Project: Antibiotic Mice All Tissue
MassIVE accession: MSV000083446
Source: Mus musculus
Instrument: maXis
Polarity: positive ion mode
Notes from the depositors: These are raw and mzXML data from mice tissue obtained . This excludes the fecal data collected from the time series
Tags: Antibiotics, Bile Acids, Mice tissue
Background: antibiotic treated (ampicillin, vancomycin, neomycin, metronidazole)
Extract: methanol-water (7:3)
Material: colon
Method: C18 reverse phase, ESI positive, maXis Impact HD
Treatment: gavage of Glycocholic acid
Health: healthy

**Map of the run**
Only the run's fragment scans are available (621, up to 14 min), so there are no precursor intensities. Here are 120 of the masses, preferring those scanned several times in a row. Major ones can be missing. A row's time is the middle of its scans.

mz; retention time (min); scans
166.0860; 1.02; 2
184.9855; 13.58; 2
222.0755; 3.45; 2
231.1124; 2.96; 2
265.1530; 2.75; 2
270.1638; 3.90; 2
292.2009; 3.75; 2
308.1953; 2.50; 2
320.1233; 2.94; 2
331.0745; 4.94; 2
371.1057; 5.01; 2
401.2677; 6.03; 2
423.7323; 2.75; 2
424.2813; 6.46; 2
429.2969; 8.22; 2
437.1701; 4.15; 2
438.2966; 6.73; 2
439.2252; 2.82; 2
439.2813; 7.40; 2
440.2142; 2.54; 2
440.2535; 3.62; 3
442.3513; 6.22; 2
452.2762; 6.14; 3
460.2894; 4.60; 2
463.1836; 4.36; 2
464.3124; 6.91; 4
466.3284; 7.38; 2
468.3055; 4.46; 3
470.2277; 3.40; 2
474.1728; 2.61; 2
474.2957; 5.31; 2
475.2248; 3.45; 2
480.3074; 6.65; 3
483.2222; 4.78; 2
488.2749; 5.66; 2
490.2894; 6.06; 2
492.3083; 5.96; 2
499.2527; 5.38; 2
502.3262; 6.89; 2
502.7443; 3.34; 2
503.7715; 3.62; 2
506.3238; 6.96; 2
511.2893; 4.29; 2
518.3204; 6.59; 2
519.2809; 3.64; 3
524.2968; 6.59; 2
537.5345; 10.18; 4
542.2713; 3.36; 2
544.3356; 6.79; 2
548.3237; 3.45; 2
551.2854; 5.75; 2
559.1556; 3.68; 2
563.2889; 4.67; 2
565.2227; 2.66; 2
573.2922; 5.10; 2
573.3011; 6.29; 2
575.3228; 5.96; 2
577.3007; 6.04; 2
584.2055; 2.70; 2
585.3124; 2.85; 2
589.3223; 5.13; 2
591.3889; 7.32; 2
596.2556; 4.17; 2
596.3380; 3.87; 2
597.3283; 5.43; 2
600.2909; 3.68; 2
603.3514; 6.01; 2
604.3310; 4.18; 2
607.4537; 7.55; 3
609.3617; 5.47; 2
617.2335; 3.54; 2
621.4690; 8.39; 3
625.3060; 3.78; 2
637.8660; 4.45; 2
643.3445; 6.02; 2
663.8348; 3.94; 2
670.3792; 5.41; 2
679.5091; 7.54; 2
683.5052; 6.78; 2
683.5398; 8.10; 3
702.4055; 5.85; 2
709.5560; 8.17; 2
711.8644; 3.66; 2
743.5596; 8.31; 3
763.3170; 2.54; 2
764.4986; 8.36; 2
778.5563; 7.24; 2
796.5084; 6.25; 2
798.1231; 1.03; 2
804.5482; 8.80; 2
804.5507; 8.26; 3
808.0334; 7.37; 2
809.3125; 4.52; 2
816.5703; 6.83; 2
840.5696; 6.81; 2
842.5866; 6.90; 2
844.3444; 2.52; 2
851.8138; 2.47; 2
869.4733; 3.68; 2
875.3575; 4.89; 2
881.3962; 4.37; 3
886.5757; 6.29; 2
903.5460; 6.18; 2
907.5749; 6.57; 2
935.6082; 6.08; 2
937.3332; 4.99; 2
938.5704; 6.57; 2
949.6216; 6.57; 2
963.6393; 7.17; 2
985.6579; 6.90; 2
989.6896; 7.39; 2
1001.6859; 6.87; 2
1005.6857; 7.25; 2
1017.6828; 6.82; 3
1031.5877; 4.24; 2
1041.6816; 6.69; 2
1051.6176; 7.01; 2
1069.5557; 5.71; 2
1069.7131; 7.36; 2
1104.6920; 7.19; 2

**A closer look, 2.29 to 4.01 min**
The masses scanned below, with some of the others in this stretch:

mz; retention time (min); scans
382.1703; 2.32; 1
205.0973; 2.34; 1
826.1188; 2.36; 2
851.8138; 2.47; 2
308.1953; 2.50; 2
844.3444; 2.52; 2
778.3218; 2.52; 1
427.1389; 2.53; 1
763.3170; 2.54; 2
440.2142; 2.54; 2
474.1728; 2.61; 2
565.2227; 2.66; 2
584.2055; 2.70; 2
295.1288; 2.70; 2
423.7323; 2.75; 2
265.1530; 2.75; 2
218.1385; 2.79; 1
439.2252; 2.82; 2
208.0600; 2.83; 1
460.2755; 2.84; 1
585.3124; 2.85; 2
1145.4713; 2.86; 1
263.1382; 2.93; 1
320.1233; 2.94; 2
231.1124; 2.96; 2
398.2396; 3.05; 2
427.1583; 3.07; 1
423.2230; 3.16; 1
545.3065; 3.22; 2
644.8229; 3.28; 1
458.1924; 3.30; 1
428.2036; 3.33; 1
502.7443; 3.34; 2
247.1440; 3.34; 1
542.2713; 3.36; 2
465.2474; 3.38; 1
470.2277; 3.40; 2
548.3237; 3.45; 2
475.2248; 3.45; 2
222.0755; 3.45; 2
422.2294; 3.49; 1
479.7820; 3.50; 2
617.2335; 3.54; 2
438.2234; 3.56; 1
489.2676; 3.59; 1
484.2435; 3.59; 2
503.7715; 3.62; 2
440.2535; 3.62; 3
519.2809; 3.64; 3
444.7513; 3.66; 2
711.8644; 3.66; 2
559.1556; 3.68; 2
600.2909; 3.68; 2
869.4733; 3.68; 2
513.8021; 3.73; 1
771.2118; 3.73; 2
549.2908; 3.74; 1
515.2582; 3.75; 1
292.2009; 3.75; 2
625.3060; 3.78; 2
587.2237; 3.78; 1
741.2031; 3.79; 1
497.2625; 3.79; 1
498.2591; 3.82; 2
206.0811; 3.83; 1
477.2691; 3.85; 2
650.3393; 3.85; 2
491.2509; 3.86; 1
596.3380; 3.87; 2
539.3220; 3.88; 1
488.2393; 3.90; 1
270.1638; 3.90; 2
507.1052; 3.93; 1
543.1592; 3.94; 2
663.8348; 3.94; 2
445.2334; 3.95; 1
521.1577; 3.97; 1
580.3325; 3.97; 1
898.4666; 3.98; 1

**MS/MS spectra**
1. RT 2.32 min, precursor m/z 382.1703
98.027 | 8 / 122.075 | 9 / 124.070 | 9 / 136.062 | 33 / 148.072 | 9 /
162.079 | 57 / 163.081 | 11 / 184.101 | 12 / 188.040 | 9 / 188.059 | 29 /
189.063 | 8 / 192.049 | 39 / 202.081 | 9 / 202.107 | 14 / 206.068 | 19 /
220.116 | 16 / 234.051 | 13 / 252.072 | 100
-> Precursor loses C6H12O6 to 202.107.

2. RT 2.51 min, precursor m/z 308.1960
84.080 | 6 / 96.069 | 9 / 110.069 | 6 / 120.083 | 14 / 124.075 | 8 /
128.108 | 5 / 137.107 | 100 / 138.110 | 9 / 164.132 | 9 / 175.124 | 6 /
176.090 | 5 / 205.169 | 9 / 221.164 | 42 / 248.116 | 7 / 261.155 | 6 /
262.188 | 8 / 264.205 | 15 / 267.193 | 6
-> Ion C16H26N3O3+, likely [M+H]+ of C16H25N3O3; structure open.
Peak assignments:
84.080: C5H10N+
124.075: C7H10NO+
137.107: C8H13N2+
205.169: C13H21N2+
221.164: C13H21N2O+ (C3H5NO2 lost)

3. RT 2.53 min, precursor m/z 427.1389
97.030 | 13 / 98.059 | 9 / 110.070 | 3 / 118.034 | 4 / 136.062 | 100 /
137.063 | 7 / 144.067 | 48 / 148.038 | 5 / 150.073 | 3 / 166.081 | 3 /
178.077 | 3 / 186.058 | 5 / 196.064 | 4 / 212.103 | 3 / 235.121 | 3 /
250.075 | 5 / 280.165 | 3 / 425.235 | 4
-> Ion C16H23N6O6S+, likely [M+H]+ of C16H22N6O6S; structure open.
Structure candidates for C16H22N6O6S [M+H]+, most likely first:
CC(=O)NC(CCSCC1OC(n2cnc3c(N)ncnc32)C(O)C1O)C(=O)O (in silico): 0.21
other: 0.79
Peak assignments:
98.059: C5H8NO+
136.062: C5H6N5+
148.038: C8H6NO2+
186.058: C8H12NO2S+
250.075: C10H12N5OS+

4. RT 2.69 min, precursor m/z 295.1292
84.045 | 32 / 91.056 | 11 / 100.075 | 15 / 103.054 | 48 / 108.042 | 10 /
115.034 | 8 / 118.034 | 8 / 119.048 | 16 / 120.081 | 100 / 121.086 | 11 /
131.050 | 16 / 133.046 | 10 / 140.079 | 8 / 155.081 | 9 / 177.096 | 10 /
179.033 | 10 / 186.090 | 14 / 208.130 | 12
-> Ion C14H19N2O5+, likely [M+H]+ of C14H18N2O5; structure open.
Structure candidates for C14H18N2O5 [M+H]+, most likely first:
Glutamylphenylalanine, NC(CCC(=O)NC(Cc1ccccc1)C(=O)O)C(=O)O: 0.28
other: 0.72
Peak assignments:
84.045: C4H6NO+
100.075: C5H10NO+
103.054: C8H7+
120.081: C8H10N+
131.050: C9H7O+
155.081: C7H11N2O2+
179.033: C9H7O4+
186.090: C12H12NO+

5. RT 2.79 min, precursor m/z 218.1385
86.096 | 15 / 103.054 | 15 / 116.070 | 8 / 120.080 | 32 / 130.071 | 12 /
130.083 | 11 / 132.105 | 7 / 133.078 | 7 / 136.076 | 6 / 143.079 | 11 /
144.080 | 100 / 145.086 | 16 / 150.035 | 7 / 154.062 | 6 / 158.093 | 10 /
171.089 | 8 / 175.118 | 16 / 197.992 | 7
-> Tentative composition C10H20NO4+.

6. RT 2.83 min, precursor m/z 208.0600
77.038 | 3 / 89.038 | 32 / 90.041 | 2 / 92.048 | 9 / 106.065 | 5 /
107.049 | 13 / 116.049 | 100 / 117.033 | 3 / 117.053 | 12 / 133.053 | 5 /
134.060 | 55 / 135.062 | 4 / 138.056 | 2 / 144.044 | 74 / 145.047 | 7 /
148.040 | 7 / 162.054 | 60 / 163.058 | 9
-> Ion C10H10NO4+, likely [M+H]+ of C10H9NO4; structure open.
Structure candidates for C10H9NO4 [M+H]+, most likely first:
2-(7-hydroxy-2-oxo-1,3-dihydroindol-3-yl)acetic acid, O=C(O)CC1C(=O)Nc2c(O)cccc21: 0.14
2-(6-hydroxy-2-oxo-1,3-dihydroindol-3-yl)acetic acid, O=C(O)CC1C(=O)Nc2cc(O)ccc21: 0.05
2-(5-hydroxy-2-oxo-1,3-dihydroindol-3-yl)acetic acid, O=C(O)CC1C(=O)Nc2ccc(O)cc21 (in silico): 0.03
other: 0.78
Peak assignments:
89.038: C7H5+
92.048: C6H6N+
106.065: C7H8N+
107.049: C7H7O+
116.049: C8H6N+ (C2H4O4 lost)
134.060: C8H8NO+ (C2H2O3 lost)
144.044: C9H6NO+ (CH2O2 + H2O lost)
162.054: C9H8NO2+ (CH2O2 lost)

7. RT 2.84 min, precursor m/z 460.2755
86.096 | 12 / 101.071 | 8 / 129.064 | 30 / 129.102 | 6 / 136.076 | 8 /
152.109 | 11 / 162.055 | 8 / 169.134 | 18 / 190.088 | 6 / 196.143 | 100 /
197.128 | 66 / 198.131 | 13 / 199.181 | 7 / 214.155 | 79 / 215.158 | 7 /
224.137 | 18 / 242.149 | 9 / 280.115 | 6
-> Ion C20H38N5O7+, likely [M+H]+ of C20H37N5O7; structure open.
Peak assignments:
86.096: C5H12N+
101.071: C4H9N2O+
129.102: C6H13N2O+
136.076: C8H10NO+
162.055: C9H8NO2+
169.134: C9H17N2O+
196.143: C10H18N3O+
197.128: C10H17N2O2+
224.137: C11H18N3O2+
242.149: C11H20N3O3+

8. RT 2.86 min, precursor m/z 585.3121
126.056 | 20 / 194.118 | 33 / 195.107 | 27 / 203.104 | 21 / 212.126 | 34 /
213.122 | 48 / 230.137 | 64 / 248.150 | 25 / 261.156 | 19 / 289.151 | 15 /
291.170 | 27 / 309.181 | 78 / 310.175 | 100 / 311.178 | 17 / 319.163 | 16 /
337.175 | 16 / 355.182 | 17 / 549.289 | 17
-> Ion C27H45N4O10+, likely [M+H]+ of C27H44N4O10; structure open.
Structure candidates for C27H44N4O10 [M+H]+, most likely first:
CC(C)CC(NCC(=O)C(O)C(O)C(O)CO)C(=O)N1CCCC1C(=O)N1CCCC1C(=O)N1CCCC1C(=O)O (in silico): 0.15
CCC(C)C(NCC(=O)C(O)C(O)C(O)CO)C(=O)N1CCCC1C(=O)N1CCCC1C(=O)N1CCCC1C(=O)O (in silico): 0.05
other: 0.80
Peak assignments:
203.104: C11H13N3O+•
213.122: C10H17N2O3+
230.137: C11H20NO4+
248.150: C11H22NO5+
261.156: C10H21N4O4+
291.170: C16H23N2O3+
309.181: C16H25N2O4+
310.175: C15H24N3O4+
319.163: C17H23N2O4+
337.175: C17H25N2O5+
355.182: C12H27N4O8+
549.289: C27H41N4O8+ (2 H2O lost)

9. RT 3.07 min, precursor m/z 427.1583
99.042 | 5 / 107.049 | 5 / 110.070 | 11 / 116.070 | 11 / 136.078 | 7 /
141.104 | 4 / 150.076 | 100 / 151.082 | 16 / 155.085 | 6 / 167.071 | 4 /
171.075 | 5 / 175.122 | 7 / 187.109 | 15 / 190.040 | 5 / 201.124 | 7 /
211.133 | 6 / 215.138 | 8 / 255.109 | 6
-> Fragments with one fitting formula: 171.075 C7H11N2O3+, 155.085 C12H11+, 116.070 C5H10NO2+.

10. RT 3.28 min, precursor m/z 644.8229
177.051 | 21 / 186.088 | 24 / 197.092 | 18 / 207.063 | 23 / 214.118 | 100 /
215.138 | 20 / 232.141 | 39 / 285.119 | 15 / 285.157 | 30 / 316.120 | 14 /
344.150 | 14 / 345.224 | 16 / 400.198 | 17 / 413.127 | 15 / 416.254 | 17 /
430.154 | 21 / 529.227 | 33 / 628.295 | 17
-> Unknown.

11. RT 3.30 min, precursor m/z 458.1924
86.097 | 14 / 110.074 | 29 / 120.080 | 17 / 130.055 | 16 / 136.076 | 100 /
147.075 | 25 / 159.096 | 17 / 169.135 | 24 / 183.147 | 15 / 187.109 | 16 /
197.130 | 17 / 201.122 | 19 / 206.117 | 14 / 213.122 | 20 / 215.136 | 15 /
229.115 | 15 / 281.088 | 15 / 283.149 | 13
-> Fragments with one fitting formula: 120.080 C8H10N+, 86.097 C5H12N+. Often a marker: 120.080 (phenylalanine immonium); isomers are possible.

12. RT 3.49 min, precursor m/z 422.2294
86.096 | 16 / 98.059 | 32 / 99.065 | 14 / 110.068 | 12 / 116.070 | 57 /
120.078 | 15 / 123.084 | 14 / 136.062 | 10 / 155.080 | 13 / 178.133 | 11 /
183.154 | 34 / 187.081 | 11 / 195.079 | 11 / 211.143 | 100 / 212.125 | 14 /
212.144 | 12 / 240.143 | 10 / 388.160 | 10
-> Ion C21H32N3O6+, likely [M+H]+ of C21H31N3O6; structure open. This scan alone may not settle the call.
Peak assignments:
86.096: C5H12N+
116.070: C5H10NO2+
178.133: C10H16N3+
195.079: C14H11O+
211.143: C11H19N2O2+
240.143: C9H22NO6+

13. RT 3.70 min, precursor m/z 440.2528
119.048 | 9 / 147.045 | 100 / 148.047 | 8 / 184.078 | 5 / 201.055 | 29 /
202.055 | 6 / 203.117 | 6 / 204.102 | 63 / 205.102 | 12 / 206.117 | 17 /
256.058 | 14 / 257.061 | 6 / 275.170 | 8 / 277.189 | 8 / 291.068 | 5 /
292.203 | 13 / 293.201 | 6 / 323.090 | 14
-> Ion C25H34N3O4+, likely [M+H]+ of C25H33N3O4; structure open. This scan alone may not settle the call.
Structure candidates for C25H33N3O4 [M+H]+, most likely first:
O=C(C=Cc1ccc(O)cc1)NCCCCNCCCNC(=O)CCc1ccc(O)cc1 (in silico): 0.17
other: 0.83
Peak assignments:
119.048: C8H7O+
147.045: C9H7O2+
201.055: C12H9O3+
203.117: C12H15N2O+
204.102: C12H14NO2+
206.117: C12H16NO2+
256.058: C14H10NO4+
277.189: C16H25N2O2+
292.203: C18H28O3+•
293.201: C20H25N2+

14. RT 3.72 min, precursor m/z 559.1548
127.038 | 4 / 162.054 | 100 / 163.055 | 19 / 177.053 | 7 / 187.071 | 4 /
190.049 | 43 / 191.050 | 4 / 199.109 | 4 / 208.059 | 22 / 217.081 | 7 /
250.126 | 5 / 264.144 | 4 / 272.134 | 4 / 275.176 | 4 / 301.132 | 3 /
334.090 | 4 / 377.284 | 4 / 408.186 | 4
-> Ranked ion formulas (unconfirmed): C18H33N4O12P2+, score 0.16.

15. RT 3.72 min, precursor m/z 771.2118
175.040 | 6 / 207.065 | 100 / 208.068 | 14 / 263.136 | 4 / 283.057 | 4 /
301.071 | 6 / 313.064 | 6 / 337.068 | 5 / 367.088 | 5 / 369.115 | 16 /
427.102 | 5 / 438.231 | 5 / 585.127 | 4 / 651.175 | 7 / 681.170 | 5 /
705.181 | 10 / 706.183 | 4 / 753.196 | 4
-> The ion is C37H39O18+.
Peak assignments:
207.065: C11H11O4+
301.071: C16H13O6+
337.068: C19H13O6+
367.088: C13H19O12+
369.115: C17H21O9+
427.102: C22H19O9+
705.181: C36H33O15+

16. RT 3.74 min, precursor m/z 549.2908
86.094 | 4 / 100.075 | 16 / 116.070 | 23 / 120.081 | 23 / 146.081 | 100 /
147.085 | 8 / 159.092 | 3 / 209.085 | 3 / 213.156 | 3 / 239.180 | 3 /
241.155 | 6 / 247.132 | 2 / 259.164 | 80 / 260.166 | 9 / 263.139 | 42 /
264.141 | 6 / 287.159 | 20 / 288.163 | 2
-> Tentative composition C27H41N4O8+.
Peak assignments:
100.075: C5H10NO+
116.070: C5H10NO2+
146.081: C6H12NO3+
241.155: C12H21N2O3+
259.164: C12H23N2O4+
263.139: C14H19N2O3+
287.159: C13H23N2O5+

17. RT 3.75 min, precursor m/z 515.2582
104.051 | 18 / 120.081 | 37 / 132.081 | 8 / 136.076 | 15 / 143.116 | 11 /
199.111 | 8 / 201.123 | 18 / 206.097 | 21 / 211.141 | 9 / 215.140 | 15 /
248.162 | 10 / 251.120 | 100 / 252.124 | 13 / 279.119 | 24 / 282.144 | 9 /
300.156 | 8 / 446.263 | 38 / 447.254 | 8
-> Fragments with one fitting formula: 132.081 C9H10N+, 120.081 C8H10N+. Often a marker: 120.081 (phenylalanine immonium); isomers are possible.

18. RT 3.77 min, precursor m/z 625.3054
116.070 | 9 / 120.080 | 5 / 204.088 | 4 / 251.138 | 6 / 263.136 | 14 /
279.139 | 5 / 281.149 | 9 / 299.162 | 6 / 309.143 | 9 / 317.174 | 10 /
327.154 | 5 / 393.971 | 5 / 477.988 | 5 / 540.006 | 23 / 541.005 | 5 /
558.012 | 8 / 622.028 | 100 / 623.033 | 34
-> Ion C29H45N4O11+, likely [M+H]+ of C29H44N4O11; structure open. Some main peaks are unassigned, so the spectrum may be mixed.

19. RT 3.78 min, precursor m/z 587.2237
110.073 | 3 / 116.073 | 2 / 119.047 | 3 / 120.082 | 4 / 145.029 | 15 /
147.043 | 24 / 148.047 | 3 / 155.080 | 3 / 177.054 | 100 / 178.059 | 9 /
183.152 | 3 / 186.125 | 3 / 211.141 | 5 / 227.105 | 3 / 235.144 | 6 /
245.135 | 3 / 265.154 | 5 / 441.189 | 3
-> Ion C29H35N2O11+, likely [M+H]+ of C29H34N2O11; structure open.
Peak assignments:
145.029: C9H5O2+
147.043: C9H7O2+
177.054: C10H9O3+
235.144: C13H19N2O2+
265.154: C14H21N2O3+

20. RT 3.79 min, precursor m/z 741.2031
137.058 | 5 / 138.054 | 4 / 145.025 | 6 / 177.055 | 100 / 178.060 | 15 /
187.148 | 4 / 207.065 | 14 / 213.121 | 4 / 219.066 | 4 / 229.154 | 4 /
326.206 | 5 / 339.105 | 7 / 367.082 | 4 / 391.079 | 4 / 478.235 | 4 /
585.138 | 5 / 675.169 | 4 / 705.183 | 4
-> Ion C36H37O17+, likely [M+H]+ of C36H36O17; structure open. This scan alone may not settle the call.
Peak assignments:
137.058: C8H9O2+
177.055: C10H9O3+
207.065: C11H11O4+
219.066: C12H11O4+
339.105: C16H19O8+
367.082: C20H15O7+
675.169: C35H31O14+
705.183: C36H33O15+ (2 H2O lost)

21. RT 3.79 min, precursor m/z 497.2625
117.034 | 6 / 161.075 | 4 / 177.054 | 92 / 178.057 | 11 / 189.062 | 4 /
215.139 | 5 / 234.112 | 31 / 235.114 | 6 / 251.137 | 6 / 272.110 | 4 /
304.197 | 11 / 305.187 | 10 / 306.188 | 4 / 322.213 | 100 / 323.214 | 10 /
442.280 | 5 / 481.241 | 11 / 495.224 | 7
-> Ion C28H37N2O6+, likely [M+H]+ of C28H36N2O6; structure open.
Structure candidates for C28H36N2O6 [M+H]+, most likely first:
COc1cc(C=CC(=O)NCCCCCCCCNC(=O)C=Cc2ccc(O)c(OC)c2)ccc1O: 0.45
CCCCN(C(=O)C=Cc1ccc(O)c(OC)c1)N(CCCC)C(=O)C=Cc1ccc(O)c(OC)c1: 0.09
other: 0.46
Peak assignments:
177.054: C10H9O3+
215.139: C10H19N2O3+
234.112: C13H16NO3+
322.213: C19H30O4+•

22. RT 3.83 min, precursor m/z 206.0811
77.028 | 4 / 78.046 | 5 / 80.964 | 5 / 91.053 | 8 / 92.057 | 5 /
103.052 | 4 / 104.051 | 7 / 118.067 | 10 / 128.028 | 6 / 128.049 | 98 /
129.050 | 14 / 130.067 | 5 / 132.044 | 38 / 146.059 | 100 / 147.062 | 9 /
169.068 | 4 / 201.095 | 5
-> Tentative composition C11H12NO3+. Possibly formed in the source.
Peak assignments:
128.049: C9H6N+ (C2H6O3 lost)
132.044: C8H6NO+ (C3H6O2 lost)
146.059: C9H8NO+ (C2H4O2 lost)

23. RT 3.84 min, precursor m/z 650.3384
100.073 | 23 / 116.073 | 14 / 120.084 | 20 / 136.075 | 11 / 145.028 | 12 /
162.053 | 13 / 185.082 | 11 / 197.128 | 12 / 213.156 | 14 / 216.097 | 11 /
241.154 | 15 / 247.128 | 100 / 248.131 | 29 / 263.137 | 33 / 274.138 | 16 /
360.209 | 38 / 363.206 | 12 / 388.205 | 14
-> Ion C31H48N5O10+, likely [M+H]+ of C31H47N5O10; structure open. This scan alone may not settle the call.
Peak assignments:
136.075: C8H10NO+
145.028: C9H5O2+
162.053: C7H6N4O+•
185.082: C10H9N4+
197.128: C10H17N2O2+
216.097: C8H14N3O4+
241.154: C12H21N2O3+
247.128: C10H19N2O5+
274.138: C11H20N3O5+
360.209: C11H30N5O8+
363.206: C23H27N2O2+
388.205: C17H30N3O7+

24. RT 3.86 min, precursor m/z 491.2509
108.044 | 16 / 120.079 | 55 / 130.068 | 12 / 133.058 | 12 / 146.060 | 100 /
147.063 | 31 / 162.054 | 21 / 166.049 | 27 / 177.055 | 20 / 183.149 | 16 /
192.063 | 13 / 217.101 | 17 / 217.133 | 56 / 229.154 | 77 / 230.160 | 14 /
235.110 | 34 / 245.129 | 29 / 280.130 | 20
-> Tentative composition C24H35N4O7+. This scan alone may not settle the call.
Peak assignments:
108.044: C6H6NO+
146.060: C9H8NO+
162.054: C9H8NO2+
166.049: C8H8NO3+
177.055: C10H9O3+
183.149: C10H19N2O+
192.063: C8H8N4O2+•
217.101: C17H13+
217.133: C13H17N2O+
229.154: C11H21N2O3+
235.110: C17H15O+
245.129: C14H17N2O2+

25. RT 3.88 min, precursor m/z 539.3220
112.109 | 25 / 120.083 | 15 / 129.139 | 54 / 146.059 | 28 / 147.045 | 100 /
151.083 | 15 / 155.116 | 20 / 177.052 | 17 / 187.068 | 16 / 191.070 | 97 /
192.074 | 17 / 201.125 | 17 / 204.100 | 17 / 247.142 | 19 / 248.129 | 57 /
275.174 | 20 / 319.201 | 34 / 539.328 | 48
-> Not annotated.

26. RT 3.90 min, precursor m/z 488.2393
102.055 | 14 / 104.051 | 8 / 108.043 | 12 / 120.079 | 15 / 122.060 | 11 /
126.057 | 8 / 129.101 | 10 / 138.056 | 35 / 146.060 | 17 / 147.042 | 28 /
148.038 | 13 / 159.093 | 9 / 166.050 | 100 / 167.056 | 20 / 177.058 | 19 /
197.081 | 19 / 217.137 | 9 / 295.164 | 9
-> Fragments with one fitting formula: 122.060 C7H8NO+, 102.055 C4H8NO2+.

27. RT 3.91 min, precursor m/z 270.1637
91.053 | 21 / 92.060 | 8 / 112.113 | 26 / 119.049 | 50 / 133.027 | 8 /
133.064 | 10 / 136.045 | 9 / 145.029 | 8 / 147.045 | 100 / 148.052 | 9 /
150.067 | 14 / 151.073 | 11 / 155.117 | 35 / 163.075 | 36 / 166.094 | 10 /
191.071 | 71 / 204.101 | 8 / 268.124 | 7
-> Fragments with one fitting formula: 112.113 C7H14N+, 91.053 C7H7+. Often a marker: 91.053 (benzyl or tropylium); isomers are possible.

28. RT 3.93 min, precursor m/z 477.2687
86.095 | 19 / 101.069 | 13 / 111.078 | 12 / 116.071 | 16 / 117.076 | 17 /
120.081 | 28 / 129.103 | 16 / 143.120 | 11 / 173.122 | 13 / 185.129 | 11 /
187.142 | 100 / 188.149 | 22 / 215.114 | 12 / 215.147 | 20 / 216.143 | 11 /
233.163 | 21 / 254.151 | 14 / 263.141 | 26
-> Tentative composition C24H37N4O6+.

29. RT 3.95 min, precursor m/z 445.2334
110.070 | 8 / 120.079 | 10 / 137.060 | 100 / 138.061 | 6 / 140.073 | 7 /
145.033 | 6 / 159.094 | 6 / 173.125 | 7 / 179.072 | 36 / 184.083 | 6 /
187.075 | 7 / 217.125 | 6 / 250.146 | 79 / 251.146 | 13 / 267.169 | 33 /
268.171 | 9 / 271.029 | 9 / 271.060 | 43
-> [M+H]+ of C24H32N2O6; best candidate, uncertain: JBIR-94, COc1cc(CCC(=O)NCCCCNC(=O)CCc2ccc(O)c(OC)c2)ccc1O.
Structure candidates for C24H32N2O6 [M+H]+, most likely first:
JBIR-94, COc1cc(CCC(=O)NCCCCNC(=O)CCc2ccc(O)c(OC)c2)ccc1O: 0.54
COc1ccc(CCC(=O)NCCCCNC(=O)CCc2ccc(OC)c(O)c2)cc1O (in silico): 0.03
other: 0.43
Peak assignments:
137.060: C8H9O2+
179.072: C13H9N+•
187.075: C12H11O2+
250.146: C17H18N2+•
267.169: C14H23N2O3+
271.060: C15H11O5+

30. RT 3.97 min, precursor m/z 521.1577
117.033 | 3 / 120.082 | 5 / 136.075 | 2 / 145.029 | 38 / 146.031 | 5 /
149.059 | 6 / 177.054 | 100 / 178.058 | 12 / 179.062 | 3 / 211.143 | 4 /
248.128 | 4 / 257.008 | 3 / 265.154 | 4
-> The ion is C24H29N2O9S+.
Peak assignments:
149.059: C9H9O2+
177.054: C10H9O3+
248.128: C14H18NO3+

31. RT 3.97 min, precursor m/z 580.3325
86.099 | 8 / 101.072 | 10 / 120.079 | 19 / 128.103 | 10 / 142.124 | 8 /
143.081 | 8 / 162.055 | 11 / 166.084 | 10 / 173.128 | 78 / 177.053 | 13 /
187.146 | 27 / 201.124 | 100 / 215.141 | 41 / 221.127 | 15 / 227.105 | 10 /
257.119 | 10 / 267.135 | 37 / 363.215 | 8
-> Tentative composition C28H46N5O8+.
Structure candidates for C28H45N5O8 [M+H]+, most likely first:
CCC(C)C(NC(=O)C(N)C(C)O)C(=O)NC(C(=O)NC(CCO)C(=O)NC(Cc1ccccc1)C(=O)O)C(C)C (in silico): 0.06
CCC(C)C(NC(=O)C(Cc1ccccc1)NC(=O)C(NC(=O)C(CO)NC(=O)C(N)CC(C)C)C(C)O)C(=O)O: 0.05
other: 0.89
Peak assignments:
143.081: C6H11N2O2+
162.055: C9H8NO2+
173.128: C8H17N2O2+
177.053: C8H7N3O2+•
187.146: C14H19+
201.124: C9H17N2O3+
215.141: C13H17N3+•
227.105: C15H15O2+
257.119: C19H15N+•
267.135: C16H17N3O+•
363.215: C21H31O5+

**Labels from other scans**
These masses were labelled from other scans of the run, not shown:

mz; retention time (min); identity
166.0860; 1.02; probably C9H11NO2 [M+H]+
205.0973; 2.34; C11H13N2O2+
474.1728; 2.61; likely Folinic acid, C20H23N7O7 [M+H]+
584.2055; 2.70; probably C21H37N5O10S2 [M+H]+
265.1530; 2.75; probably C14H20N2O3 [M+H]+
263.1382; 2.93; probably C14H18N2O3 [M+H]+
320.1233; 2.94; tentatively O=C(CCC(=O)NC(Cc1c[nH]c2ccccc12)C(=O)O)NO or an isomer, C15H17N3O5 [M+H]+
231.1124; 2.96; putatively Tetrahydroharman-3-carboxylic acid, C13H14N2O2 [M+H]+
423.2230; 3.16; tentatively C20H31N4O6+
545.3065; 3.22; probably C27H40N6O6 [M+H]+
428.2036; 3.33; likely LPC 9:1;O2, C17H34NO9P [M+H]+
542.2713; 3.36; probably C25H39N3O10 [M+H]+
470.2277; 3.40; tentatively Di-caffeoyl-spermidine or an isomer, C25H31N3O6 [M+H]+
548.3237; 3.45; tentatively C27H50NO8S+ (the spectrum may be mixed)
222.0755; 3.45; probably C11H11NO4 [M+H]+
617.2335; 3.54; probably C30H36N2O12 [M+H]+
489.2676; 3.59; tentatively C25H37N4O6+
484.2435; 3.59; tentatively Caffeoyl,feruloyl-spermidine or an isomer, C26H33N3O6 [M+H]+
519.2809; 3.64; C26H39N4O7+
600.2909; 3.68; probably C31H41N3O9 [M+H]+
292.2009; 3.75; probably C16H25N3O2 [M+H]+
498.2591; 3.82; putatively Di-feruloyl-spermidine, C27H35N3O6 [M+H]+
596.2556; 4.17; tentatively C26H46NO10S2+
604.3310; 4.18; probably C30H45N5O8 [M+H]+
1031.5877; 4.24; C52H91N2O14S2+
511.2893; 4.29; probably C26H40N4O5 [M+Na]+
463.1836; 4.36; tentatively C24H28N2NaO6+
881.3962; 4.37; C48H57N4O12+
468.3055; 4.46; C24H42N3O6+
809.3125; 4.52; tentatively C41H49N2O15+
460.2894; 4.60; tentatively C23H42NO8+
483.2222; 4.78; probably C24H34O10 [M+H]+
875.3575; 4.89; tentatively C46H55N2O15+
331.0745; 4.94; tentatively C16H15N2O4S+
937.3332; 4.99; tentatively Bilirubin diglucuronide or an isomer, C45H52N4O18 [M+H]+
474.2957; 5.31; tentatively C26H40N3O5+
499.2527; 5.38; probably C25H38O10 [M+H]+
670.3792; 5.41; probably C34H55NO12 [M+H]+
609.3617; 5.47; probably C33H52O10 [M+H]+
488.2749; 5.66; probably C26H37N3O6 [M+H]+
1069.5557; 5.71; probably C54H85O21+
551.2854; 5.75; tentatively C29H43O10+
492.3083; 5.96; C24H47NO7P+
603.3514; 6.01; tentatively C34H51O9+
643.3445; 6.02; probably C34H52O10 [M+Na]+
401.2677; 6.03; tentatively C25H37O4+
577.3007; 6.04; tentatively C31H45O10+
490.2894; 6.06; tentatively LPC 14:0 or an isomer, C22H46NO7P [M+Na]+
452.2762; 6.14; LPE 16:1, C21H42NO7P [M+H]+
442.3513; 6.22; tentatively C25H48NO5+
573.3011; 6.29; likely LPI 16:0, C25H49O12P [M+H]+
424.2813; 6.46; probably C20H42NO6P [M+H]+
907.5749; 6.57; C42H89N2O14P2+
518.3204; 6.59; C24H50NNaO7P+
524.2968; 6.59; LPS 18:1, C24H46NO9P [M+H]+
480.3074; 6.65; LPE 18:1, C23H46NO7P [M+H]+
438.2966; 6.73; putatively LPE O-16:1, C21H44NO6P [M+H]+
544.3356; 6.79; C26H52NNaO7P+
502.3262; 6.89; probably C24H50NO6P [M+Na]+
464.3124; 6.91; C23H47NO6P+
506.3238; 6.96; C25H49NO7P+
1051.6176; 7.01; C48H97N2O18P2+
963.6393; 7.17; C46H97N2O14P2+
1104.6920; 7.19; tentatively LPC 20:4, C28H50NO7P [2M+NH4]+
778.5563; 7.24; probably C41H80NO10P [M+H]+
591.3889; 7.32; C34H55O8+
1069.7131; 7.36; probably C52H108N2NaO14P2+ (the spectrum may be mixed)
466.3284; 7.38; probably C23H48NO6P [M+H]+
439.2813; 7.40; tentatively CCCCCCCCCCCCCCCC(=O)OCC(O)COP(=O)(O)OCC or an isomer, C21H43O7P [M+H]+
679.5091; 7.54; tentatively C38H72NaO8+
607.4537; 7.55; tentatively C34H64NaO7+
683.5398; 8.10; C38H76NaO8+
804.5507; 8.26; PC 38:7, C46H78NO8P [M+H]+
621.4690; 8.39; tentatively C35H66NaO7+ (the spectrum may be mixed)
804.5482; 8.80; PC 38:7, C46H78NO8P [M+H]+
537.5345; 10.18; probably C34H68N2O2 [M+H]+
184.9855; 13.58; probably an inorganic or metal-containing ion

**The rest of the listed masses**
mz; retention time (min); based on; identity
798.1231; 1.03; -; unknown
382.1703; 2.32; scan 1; unknown
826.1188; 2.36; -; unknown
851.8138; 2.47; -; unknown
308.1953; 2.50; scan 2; probably C16H25N3O3 [M+H]+
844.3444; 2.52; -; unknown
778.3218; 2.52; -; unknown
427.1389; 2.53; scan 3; probably C16H22N6O6S [M+H]+
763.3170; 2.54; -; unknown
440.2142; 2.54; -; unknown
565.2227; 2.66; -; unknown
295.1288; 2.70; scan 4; probably C14H18N2O5 [M+H]+
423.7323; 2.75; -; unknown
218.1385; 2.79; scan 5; tentatively C10H20NO4+
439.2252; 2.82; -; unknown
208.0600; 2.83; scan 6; probably C10H9NO4 [M+H]+
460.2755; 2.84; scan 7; probably C20H37N5O7 [M+H]+
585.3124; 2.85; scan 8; probably C27H44N4O10 [M+H]+
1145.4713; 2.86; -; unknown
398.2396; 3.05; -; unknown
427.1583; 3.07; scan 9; unknown
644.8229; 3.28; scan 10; unknown
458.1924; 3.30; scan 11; unknown
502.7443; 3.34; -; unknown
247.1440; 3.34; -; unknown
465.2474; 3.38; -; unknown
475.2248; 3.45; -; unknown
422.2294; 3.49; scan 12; probably C21H31N3O6 [M+H]+
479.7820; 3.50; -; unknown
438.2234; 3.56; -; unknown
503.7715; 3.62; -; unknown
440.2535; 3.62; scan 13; probably C25H33N3O4 [M+H]+
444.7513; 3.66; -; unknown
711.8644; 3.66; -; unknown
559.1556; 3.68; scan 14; unknown
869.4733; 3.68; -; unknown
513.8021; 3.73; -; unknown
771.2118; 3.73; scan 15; C37H39O18+
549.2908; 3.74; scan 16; tentatively C27H41N4O8+
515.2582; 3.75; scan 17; unknown
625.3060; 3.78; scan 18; probably C29H44N4O11 [M+H]+ (the spectrum may be mixed)
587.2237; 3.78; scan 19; probably C29H34N2O11 [M+H]+
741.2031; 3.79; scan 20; probably C36H36O17 [M+H]+
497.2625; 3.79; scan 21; probably C28H36N2O6 [M+H]+
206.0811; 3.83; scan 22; tentatively C11H12NO3+
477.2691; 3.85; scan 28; tentatively C24H37N4O6+
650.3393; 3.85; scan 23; probably C31H47N5O10 [M+H]+
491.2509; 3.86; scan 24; tentatively C24H35N4O7+
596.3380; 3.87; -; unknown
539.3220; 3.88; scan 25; unknown
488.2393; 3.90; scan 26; unknown
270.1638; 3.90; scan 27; unknown
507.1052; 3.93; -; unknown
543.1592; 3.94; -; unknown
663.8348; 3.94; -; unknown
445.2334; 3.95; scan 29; tentatively JBIR-94, C24H32N2O6 [M+H]+
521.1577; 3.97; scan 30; C24H29N2O9S+
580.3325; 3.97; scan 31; tentatively C28H46N5O8+
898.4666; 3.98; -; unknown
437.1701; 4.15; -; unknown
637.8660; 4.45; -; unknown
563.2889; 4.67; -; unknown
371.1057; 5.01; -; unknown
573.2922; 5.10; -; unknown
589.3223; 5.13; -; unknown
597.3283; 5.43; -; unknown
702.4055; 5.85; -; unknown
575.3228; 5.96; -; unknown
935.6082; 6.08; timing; probably [2M+H]+ of the molecule that gives 490.2894 (tentatively LPC 14:0 or an isomer)
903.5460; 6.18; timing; probably [2M+H]+ of the molecule that gives 452.2762 (LPE 16:1)
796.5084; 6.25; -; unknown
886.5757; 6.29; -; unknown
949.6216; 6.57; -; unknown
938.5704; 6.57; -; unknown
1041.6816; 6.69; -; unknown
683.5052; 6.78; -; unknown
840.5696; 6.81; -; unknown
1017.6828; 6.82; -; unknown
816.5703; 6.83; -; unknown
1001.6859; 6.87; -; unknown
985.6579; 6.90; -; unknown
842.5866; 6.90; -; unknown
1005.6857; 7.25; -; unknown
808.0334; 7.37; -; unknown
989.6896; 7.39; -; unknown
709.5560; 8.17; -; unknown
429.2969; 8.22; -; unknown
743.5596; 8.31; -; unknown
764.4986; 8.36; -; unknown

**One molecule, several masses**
- At 6.06 min, 2 masses probably come from one molecule, tentatively LPC 14:0 or an isomer (C22H46NO7P): 490.2894 [M+Na]+ and 935.6082 [2M+H]+.
- At 6.14 min, 2 masses probably come from one molecule, LPE 16:1 (C21H42NO7P): 452.2762 [M+H]+ and 903.5460 [2M+H]+.